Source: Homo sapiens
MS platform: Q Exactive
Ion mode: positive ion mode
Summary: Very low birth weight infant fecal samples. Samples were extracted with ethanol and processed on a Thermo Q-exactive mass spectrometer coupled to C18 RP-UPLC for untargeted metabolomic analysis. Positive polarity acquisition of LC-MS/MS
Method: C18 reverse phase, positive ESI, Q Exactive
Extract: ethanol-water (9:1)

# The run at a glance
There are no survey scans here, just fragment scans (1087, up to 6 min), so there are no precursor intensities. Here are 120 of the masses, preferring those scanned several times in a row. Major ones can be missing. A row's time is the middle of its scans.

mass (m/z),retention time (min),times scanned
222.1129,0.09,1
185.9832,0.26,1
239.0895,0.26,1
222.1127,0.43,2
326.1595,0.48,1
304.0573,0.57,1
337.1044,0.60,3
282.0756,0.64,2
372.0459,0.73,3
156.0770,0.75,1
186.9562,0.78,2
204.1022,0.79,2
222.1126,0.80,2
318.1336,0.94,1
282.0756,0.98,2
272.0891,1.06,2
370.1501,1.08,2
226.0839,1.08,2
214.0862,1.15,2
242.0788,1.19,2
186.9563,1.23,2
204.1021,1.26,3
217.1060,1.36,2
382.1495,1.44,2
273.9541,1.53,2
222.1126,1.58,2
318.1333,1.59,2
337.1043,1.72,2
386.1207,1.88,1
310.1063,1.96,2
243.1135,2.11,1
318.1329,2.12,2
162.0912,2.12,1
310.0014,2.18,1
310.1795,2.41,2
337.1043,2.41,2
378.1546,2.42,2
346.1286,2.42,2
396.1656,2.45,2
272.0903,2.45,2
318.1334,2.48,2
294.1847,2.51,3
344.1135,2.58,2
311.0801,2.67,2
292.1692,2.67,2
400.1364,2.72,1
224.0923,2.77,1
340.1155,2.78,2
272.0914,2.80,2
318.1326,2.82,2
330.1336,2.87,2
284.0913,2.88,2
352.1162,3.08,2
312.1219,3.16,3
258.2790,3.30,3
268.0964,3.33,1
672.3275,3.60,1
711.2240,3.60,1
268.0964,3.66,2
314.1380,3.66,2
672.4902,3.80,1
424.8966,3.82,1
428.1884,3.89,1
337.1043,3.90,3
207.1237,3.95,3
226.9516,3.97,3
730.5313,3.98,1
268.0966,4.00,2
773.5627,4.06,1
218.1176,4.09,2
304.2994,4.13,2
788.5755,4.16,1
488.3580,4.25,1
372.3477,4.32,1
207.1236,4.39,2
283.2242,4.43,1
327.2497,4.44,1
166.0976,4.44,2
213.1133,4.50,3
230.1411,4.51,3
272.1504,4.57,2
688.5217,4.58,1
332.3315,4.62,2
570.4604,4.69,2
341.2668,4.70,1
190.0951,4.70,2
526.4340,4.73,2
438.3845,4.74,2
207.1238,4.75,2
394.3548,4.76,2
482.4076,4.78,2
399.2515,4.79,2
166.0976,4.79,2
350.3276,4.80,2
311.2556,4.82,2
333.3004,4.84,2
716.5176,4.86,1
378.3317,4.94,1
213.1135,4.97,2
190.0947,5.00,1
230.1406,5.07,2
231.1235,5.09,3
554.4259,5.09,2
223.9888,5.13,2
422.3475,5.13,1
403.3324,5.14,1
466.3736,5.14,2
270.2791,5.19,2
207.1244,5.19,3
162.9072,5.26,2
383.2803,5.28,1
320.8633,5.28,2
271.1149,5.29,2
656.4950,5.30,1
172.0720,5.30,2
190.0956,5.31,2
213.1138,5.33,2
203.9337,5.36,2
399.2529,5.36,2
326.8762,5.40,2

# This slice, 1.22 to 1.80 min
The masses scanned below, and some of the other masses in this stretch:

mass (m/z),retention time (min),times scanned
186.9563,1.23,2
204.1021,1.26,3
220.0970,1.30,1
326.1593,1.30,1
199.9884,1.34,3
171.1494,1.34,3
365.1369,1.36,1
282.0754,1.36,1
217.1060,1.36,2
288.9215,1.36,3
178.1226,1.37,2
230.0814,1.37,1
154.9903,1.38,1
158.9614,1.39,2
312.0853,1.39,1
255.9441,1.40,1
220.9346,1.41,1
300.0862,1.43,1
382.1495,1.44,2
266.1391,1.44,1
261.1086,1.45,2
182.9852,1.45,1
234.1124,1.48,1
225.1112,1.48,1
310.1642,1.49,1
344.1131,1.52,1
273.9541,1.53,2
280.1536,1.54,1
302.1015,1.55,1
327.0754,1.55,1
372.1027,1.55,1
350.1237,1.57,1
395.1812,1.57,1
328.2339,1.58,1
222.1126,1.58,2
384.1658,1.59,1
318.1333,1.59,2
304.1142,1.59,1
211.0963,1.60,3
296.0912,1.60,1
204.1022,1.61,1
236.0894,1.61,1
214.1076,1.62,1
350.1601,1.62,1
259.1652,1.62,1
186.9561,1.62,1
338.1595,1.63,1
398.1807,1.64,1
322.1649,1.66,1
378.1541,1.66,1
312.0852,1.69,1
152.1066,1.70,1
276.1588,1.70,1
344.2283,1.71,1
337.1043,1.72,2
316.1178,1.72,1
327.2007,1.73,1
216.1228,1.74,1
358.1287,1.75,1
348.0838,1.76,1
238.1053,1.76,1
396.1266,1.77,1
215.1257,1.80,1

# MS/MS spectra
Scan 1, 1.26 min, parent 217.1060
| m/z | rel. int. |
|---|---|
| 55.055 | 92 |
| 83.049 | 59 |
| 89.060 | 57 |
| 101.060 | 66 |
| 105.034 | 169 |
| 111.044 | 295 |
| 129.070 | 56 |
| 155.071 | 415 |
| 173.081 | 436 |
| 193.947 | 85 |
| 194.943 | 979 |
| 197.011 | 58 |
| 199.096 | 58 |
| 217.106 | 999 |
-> Best ion formula, uncertain: C10H17O5+. This spectrum alone may not be enough to confirm it. Estimated probability 0.71.
Annotated peaks:
- m/z 55.055 C4H7+
- m/z 83.049 C5H7O+
- m/z 89.060 C4H9O2+
- m/z 101.060 C5H9O2+
- m/z 105.034 C7H5O+
- m/z 111.044 C6H7O2+
- m/z 155.071 C8H11O3+ loss of C2H6O2
- m/z 173.081 C8H13O4+ loss of C2H4O
- m/z 199.096 C10H15O4+ loss of H2O
- m/z 217.106 precursor

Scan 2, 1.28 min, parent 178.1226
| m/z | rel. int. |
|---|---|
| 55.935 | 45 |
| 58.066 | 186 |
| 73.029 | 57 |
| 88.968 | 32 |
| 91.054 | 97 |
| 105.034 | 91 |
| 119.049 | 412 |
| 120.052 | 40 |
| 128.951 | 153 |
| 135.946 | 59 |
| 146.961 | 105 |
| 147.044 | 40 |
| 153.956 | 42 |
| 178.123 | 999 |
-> [M]+ of C11H16NO, probably trimethyl(phenacyl)azanium, C[N+](C)(C)CC(=O)c1ccccc1. Estimated probability 0.76.
Ranked candidates for C11H16NO [M]+:
- trimethyl(phenacyl)azanium, C[N+](C)(C)CC(=O)c1ccccc1, p=76%
- other, p=24%
Annotated peaks:
- m/z 58.066 C3H8N+ dimethyliminium
- m/z 91.054 C7H7+ loss of C4H9NO
- m/z 105.034 C7H5O+ benzoyl
- m/z 119.049 C8H7O+ loss of C3H9N
- m/z 178.123 precursor

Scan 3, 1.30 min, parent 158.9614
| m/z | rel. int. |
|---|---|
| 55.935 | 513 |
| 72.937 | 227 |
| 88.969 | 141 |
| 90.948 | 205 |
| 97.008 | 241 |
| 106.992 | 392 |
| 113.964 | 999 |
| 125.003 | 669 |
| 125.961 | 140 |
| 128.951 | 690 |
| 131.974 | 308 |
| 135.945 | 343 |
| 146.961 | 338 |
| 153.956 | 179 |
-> Likely salt cluster ion. Estimated probability 0.80.

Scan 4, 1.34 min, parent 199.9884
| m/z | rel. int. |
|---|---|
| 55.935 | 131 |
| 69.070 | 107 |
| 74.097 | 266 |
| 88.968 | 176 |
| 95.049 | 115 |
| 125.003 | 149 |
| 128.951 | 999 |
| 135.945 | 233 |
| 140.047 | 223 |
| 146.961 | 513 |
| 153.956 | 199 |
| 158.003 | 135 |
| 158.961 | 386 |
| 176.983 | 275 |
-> Likely inorganic or metal-containing ion. Estimated probability 0.80.

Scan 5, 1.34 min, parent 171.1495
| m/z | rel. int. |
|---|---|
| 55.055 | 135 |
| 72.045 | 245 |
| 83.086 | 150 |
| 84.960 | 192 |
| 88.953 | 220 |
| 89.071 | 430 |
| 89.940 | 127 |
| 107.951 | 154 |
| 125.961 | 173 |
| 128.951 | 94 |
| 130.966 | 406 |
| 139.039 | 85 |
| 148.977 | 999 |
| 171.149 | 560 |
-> Best ion formula, uncertain: C9H19N2O+. Some main peaks are unassigned, so the spectrum may be mixed.

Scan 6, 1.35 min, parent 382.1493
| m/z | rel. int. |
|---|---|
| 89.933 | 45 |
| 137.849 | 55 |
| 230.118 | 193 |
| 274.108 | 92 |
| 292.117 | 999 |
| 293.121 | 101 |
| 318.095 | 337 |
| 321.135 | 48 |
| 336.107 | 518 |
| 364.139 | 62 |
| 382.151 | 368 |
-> Best ion formula, uncertain: C18H24NO8+. Estimated probability 0.50.
Annotated peaks:
- m/z 230.118 C14H16NO2+
- m/z 274.108 C15H16NO4+
- m/z 292.117 C15H18NO5+ loss of C3H6O3
- m/z 321.135 C17H21O6+ loss of CH3NO2
- m/z 336.107 C16H18NO7+ loss of C2H6O
- m/z 364.139 C18H22NO7+ loss of H2O
- m/z 382.151 precursor

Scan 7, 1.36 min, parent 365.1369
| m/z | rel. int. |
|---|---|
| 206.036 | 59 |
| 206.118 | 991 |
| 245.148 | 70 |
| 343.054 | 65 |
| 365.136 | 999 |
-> The ion is C20H22NaO5+. Another ion of the same compound would help confirm this.

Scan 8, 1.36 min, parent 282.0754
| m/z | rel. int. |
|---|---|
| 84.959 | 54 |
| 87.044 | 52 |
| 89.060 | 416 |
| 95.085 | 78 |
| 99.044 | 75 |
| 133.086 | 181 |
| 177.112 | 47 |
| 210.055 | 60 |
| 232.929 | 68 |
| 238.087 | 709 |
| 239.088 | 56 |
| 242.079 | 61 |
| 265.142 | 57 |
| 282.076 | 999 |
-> Best ion formula, uncertain: C16H12NO4+.

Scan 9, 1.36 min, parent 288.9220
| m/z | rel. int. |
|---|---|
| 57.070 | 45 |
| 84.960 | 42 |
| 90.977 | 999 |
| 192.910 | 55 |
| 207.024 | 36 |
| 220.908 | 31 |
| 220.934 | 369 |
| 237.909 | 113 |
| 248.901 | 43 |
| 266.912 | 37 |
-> Likely inorganic or metal-containing ion. Estimated probability 0.80.

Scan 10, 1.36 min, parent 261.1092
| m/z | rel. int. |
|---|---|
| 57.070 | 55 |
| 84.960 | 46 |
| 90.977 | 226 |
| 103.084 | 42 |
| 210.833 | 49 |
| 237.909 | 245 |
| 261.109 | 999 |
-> The ion is C13H18NaO4+. Another ion of the same compound would help confirm this.

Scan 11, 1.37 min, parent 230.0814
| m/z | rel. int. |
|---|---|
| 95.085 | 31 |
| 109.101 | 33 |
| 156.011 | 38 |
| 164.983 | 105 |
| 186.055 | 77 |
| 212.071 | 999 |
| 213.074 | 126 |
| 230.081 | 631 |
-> Best ion formula, uncertain: C13H12NO3+. Estimated probability 0.74.
Annotated peaks:
- m/z 186.055 C11H8NO2+ loss of C2H4O
- m/z 212.071 C13H10NO2+ loss of H2O
- m/z 230.081 precursor

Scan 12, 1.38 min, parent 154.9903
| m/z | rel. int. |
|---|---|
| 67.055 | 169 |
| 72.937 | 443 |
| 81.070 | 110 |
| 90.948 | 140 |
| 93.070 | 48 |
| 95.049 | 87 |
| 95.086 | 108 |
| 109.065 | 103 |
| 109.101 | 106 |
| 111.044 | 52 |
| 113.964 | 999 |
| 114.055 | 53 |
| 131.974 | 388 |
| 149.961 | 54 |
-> Reads as iron adduct ion (FeC4H7N2O+). Estimated probability 0.96.

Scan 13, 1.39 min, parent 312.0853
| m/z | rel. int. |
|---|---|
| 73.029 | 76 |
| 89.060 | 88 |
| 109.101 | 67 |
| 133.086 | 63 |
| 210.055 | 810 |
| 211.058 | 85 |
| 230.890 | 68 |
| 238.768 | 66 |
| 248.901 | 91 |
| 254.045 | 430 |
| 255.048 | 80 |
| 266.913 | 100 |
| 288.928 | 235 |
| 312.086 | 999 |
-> Best ion formula, uncertain: C12H15N4O4S+. What was isolated is the M+1 isotope of that ion.

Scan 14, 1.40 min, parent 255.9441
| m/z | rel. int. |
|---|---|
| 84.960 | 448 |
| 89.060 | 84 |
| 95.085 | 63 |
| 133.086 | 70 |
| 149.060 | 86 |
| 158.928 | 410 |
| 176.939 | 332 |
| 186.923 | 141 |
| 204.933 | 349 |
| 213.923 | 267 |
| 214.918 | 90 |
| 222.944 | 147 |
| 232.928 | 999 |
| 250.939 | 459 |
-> Likely inorganic or metal-containing ion. Estimated probability 0.80.

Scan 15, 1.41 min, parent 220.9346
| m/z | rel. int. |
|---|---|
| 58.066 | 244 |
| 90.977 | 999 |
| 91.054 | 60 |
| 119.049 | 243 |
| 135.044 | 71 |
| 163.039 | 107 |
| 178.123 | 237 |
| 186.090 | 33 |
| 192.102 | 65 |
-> Unassigned.

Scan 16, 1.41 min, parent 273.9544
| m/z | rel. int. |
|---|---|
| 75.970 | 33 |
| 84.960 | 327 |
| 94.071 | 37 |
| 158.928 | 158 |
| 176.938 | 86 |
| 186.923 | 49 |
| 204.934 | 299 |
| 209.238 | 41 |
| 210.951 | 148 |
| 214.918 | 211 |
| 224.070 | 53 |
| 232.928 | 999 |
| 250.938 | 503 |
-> Likely inorganic or metal-containing ion. Estimated probability 0.80.

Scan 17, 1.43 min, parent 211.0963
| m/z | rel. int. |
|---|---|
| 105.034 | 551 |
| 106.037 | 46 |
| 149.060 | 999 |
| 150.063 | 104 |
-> Tentatively 2-(2-Hydroxyethoxy)ethyl benzoate, O=C(OCCOCCO)c1ccccc1 (C11H14O4, [M+H]+). Estimated probability 0.62.
Ranked candidates for C11H14O4 [M+H]+:
- 2-(2-Hydroxyethoxy)ethyl benzoate, O=C(OCCOCCO)c1ccccc1, p=62%
- other, p=38%
Annotated peaks:
- m/z 105.034 C7H5O+
- m/z 149.060 C9H9O2+ loss of C2H6O2

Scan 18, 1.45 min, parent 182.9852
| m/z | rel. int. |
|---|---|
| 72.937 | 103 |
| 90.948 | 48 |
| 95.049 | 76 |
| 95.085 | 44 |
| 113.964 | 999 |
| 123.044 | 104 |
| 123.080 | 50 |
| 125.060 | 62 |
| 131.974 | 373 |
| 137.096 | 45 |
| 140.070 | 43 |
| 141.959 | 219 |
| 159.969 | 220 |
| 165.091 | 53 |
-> Likely inorganic or metal-containing ion. Estimated probability 0.80.

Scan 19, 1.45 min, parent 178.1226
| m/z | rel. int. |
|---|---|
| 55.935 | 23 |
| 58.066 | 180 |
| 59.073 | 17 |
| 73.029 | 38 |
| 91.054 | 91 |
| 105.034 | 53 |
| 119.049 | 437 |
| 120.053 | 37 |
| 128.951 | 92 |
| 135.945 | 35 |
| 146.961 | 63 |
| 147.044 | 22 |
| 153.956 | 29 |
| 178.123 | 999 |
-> [M]+ of C11H16NO, probably trimethyl(phenacyl)azanium, C[N+](C)(C)CC(=O)c1ccccc1. Estimated probability 0.77.
Ranked candidates for C11H16NO [M]+:
- trimethyl(phenacyl)azanium, C[N+](C)(C)CC(=O)c1ccccc1, p=77%
- other, p=23%
Annotated peaks:
- m/z 58.066 C3H8N+ dimethyliminium
- m/z 91.054 C7H7+ loss of C4H9NO
- m/z 105.034 C7H5O+ benzoyl
- m/z 119.049 C8H7O+ loss of C3H9N
- m/z 178.123 precursor

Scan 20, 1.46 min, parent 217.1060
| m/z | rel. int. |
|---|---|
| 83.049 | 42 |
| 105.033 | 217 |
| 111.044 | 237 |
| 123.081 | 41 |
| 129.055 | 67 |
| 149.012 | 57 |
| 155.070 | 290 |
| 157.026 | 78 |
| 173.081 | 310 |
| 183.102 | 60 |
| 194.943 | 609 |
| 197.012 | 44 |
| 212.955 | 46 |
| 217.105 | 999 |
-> Best ion formula, uncertain: C10H17O5+. This spectrum alone may not be enough to confirm it. Estimated probability 0.72.
Annotated peaks:
- m/z 83.049 C5H7O+
- m/z 105.033 C7H5O+
- m/z 111.044 C6H7O2+
- m/z 123.081 C8H11O+ loss of C2H6O4
- m/z 129.055 C6H9O3+ loss of C4H8O2
- m/z 155.070 C8H11O3+ loss of C2H6O2
- m/z 173.081 C8H13O4+ loss of C2H4O
- m/z 217.105 precursor

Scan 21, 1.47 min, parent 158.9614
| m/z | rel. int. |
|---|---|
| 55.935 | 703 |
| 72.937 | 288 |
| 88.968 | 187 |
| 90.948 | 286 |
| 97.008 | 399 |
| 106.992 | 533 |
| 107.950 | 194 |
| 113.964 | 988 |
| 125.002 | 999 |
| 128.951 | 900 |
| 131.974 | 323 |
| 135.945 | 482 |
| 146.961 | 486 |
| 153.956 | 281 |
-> Likely salt cluster ion. Estimated probability 0.80.

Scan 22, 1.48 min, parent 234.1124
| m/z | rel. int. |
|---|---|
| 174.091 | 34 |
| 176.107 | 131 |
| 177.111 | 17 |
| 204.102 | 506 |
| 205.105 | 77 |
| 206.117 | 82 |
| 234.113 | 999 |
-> The ion is C13H16NO3+. Estimated probability 1.00.
Annotated peaks:
- m/z 174.091 C11H12NO+ loss of C2H4O2
- m/z 176.107 C11H14NO+ loss of C2H2O2
- m/z 204.102 C12H14NO2+ loss of CH2O
- m/z 206.117 C12H16NO2+ loss of CO
- m/z 234.113 precursor

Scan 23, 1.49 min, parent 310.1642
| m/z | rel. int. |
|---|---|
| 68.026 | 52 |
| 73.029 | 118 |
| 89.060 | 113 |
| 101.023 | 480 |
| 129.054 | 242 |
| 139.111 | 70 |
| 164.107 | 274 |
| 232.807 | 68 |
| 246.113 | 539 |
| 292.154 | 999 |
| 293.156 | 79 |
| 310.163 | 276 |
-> The ion is C16H24NO5+. Estimated probability 0.99.
Annotated peaks:
- m/z 73.029 C3H5O2+
- m/z 89.060 C4H9O2+
- m/z 101.023 C4H5O3+
- m/z 129.054 C6H9O3+
- m/z 139.111 C9H15O+
- m/z 164.107 C10H14NO+
- m/z 246.113 C14H16NO3+
- m/z 292.154 C16H22NO4+ loss of H2O
- m/z 310.163 precursor

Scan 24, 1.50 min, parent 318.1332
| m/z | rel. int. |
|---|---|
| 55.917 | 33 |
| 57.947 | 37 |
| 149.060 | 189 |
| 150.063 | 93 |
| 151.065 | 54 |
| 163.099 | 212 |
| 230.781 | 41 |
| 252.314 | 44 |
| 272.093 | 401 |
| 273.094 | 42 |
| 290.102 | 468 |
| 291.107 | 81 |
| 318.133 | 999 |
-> Tentative formulas, best first: C17H20NO5+ 0.83. If right, neutral C17H19NO5, [M+H]+. If C17H20NO5+: assigned product ions: 290.102 C15H16NO5+, 272.093 C15H14NO4+, 149.060 C9H9O2+. Neutral losses: C2H4 to 290.102, C2H6O to 272.093.

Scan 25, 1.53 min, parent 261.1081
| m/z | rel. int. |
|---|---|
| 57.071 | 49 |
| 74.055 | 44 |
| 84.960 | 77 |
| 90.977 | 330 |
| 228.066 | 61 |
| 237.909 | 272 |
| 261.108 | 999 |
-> Best ion formula, uncertain: C13H18NaO4+. Another ion of the same compound would help confirm this.

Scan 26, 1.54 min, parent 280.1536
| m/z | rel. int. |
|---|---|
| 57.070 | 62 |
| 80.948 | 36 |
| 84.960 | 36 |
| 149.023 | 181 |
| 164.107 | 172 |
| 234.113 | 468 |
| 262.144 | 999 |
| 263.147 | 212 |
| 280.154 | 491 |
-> The ion is C15H22NO4+. Estimated probability 1.00.
Annotated peaks:
- m/z 57.070 C4H9+
- m/z 149.023 C8H5O3+
- m/z 164.107 C10H14NO+
- m/z 234.113 C13H16NO3+ loss of C2H6O
- m/z 262.144 C15H20NO3+ loss of H2O
- m/z 280.154 precursor

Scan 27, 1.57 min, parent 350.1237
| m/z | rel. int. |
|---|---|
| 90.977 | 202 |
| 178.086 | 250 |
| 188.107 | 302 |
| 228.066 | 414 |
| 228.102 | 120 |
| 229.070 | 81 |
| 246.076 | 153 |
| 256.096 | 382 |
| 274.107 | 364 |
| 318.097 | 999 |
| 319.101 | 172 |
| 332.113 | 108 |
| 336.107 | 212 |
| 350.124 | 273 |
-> C17H20NO7+; most likely C17H19NO7 as [M+H]+. No structure assigned. Estimated probability 0.94.
Annotated peaks:
- m/z 178.086 C10H12NO2+
- m/z 188.107 C12H14NO+
- m/z 228.066 C13H10NO3+
- m/z 228.102 C14H14NO2+
- m/z 246.076 C13H12NO4+
- m/z 256.096 C15H14NO3+ loss of C2H6O4
- m/z 274.107 C15H16NO4+ loss of C2H4O3
- m/z 318.097 C16H16NO6+ loss of CH4O
- m/z 332.113 C17H18NO6+ loss of H2O
- m/z 336.107 C16H18NO7+ loss of CH2
- m/z 350.124 precursor

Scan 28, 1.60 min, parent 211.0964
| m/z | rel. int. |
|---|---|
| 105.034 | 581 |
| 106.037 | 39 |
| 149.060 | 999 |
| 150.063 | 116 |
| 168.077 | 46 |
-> Tentatively 2-(2-Hydroxyethoxy)ethyl benzoate, O=C(OCCOCCO)c1ccccc1 (C11H14O4, [M+H]+). Estimated probability 0.62. Class: Benzene and substituted derivatives.
Ranked candidates for C11H14O4 [M+H]+:
- 2-(2-Hydroxyethoxy)ethyl benzoate, O=C(OCCOCCO)c1ccccc1, p=62%
- other, p=38%
Annotated peaks:
- m/z 105.034 C7H5O+
- m/z 149.060 C9H9O2+ loss of C2H6O2

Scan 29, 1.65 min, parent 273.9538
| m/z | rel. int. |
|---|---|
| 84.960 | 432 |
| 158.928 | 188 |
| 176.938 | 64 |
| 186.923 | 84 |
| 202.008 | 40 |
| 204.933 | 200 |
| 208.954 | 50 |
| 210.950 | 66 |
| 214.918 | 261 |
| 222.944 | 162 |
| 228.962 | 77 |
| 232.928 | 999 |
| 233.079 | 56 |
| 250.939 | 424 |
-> Likely inorganic or metal-containing ion. Estimated probability 0.80.

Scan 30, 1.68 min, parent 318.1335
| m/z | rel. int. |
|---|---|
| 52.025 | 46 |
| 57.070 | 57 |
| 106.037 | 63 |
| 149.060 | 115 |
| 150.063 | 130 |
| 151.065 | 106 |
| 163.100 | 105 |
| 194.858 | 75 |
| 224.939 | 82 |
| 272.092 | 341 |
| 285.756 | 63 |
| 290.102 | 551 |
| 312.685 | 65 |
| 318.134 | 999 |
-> Best ion formula, uncertain: C17H20NO5+. This scan alone may not settle the call. Estimated probability 0.70.
Annotated peaks:
- m/z 57.070 C4H9+
- m/z 149.060 C9H9O2+
- m/z 163.100 C10H13NO+•
- m/z 272.092 C15H14NO4+ loss of C2H6O
- m/z 290.102 C15H16NO5+ loss of C2H4
- m/z 318.134 precursor

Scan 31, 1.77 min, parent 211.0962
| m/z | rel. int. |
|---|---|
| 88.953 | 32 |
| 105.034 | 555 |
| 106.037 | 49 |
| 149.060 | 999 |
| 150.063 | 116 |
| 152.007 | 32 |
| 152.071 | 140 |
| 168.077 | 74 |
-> Tentatively 2-(2-Hydroxyethoxy)ethyl benzoate, O=C(OCCOCCO)c1ccccc1 (C11H14O4, [M+H]+). Estimated probability 0.61. Class: Benzene and substituted derivatives.
Ranked candidates for C11H14O4 [M+H]+:
- 2-(2-Hydroxyethoxy)ethyl benzoate, O=C(OCCOCCO)c1ccccc1, p=61%
- other, p=39%
Annotated peaks:
- m/z 105.034 C7H5O+
- m/z 149.060 C9H9O2+ loss of C2H6O2

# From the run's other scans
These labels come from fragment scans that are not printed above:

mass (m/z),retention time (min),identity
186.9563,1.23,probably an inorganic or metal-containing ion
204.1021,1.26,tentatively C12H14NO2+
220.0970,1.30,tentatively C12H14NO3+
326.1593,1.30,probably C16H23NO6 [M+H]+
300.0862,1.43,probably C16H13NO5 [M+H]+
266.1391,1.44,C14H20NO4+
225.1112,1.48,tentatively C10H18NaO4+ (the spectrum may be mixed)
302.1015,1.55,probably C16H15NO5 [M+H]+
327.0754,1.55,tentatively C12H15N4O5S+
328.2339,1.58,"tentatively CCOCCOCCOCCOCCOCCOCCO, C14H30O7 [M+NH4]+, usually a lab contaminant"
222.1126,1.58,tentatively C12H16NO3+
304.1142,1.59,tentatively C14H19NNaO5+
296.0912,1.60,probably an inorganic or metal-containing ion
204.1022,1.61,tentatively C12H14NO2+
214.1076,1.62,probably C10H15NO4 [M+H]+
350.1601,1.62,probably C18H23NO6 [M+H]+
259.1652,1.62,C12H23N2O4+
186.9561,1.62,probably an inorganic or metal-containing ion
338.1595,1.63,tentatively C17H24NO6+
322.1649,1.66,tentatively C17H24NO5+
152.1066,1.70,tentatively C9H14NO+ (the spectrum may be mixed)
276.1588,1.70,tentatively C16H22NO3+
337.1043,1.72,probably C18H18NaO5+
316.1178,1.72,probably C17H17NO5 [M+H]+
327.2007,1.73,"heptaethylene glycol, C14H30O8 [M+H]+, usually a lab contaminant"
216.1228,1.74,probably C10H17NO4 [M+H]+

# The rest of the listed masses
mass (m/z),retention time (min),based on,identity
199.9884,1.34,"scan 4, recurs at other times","probably an inorganic or metal-containing ion (perhaps background, or a peak's tail)"
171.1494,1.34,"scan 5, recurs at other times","tentatively C9H19N2O+ (the spectrum may be mixed) (perhaps background, or a peak's tail)"
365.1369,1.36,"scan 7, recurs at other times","probably C20H22NaO5+ (perhaps background, or a peak's tail)"
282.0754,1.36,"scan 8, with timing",probably [M+H-H2O]+ of the molecule that gives 300.0862 (C16H13NO5)
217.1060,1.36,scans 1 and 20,tentatively C10H17O5+
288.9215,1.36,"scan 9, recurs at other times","probably an inorganic or metal-containing ion (perhaps background, or a peak's tail)"
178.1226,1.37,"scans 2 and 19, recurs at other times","likely trimethyl(phenacyl)azanium, C11H16NO [M]+ (perhaps background, or a peak's tail)"
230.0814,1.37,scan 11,tentatively C13H12NO3+
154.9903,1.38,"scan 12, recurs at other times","probably an iron adduct ion (perhaps background, or a peak's tail)"
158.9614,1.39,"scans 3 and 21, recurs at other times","probably a salt cluster ion (perhaps background, or a peak's tail)"
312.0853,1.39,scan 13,perhaps an isotope peak of C12H15N4O4S+
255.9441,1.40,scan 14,probably an inorganic or metal-containing ion
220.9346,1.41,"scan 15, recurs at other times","not assigned (perhaps background, or a peak's tail)"
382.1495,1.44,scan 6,tentatively C18H24NO8+
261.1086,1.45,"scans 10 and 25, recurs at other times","probably C13H18NaO4+ (perhaps background, or a peak's tail)"
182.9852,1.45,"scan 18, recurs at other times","probably an inorganic or metal-containing ion (perhaps background, or a peak's tail)"
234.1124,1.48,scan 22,C13H16NO3+
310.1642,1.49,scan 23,C16H24NO5+
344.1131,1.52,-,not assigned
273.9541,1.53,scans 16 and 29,probably an inorganic or metal-containing ion
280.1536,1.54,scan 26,C15H22NO4+
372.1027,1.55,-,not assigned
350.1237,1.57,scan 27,probably C17H19NO7 [M+H]+
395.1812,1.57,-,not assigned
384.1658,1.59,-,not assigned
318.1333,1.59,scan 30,tentatively C17H20NO5+
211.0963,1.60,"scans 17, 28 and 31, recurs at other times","tentatively 2-(2-Hydroxyethoxy)ethyl benzoate, C11H14O4 [M+H]+, usually a lab contaminant (perhaps background, or a peak's tail)"
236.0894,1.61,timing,probably [M+Na]+ of the molecule that gives 214.1076 (C10H15NO4)
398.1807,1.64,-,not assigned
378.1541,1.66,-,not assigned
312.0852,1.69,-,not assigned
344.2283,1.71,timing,"probably [M+NH4]+ of the molecule that gives 327.2007 (heptaethylene glycol), usually a lab contaminant"
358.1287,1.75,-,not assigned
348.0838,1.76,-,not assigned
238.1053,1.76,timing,probably [M+Na]+ of the molecule that gives 216.1228 (C10H17NO4)
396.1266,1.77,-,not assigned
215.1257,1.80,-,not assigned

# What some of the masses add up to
- At 1.43 min, 2 masses probably come from one molecule, C16H13NO5: 300.0862 [M+H]+ and 282.0754 [M+H-H2O]+.
- At 1.62 min, 2 masses probably come from one molecule, C10H15NO4: 214.1076 [M+H]+ and 236.0894 [M+Na]+.
- At 1.73 min, 2 masses probably come from one molecule, heptaethylene glycol (C14H30O8), usually a lab contaminant: 327.2007 [M+H]+ and 344.2283 [M+NH4]+.
- At 1.74 min, 2 masses probably come from one molecule, C10H17NO4: 216.1228 [M+H]+ and 238.1053 [M+Na]+.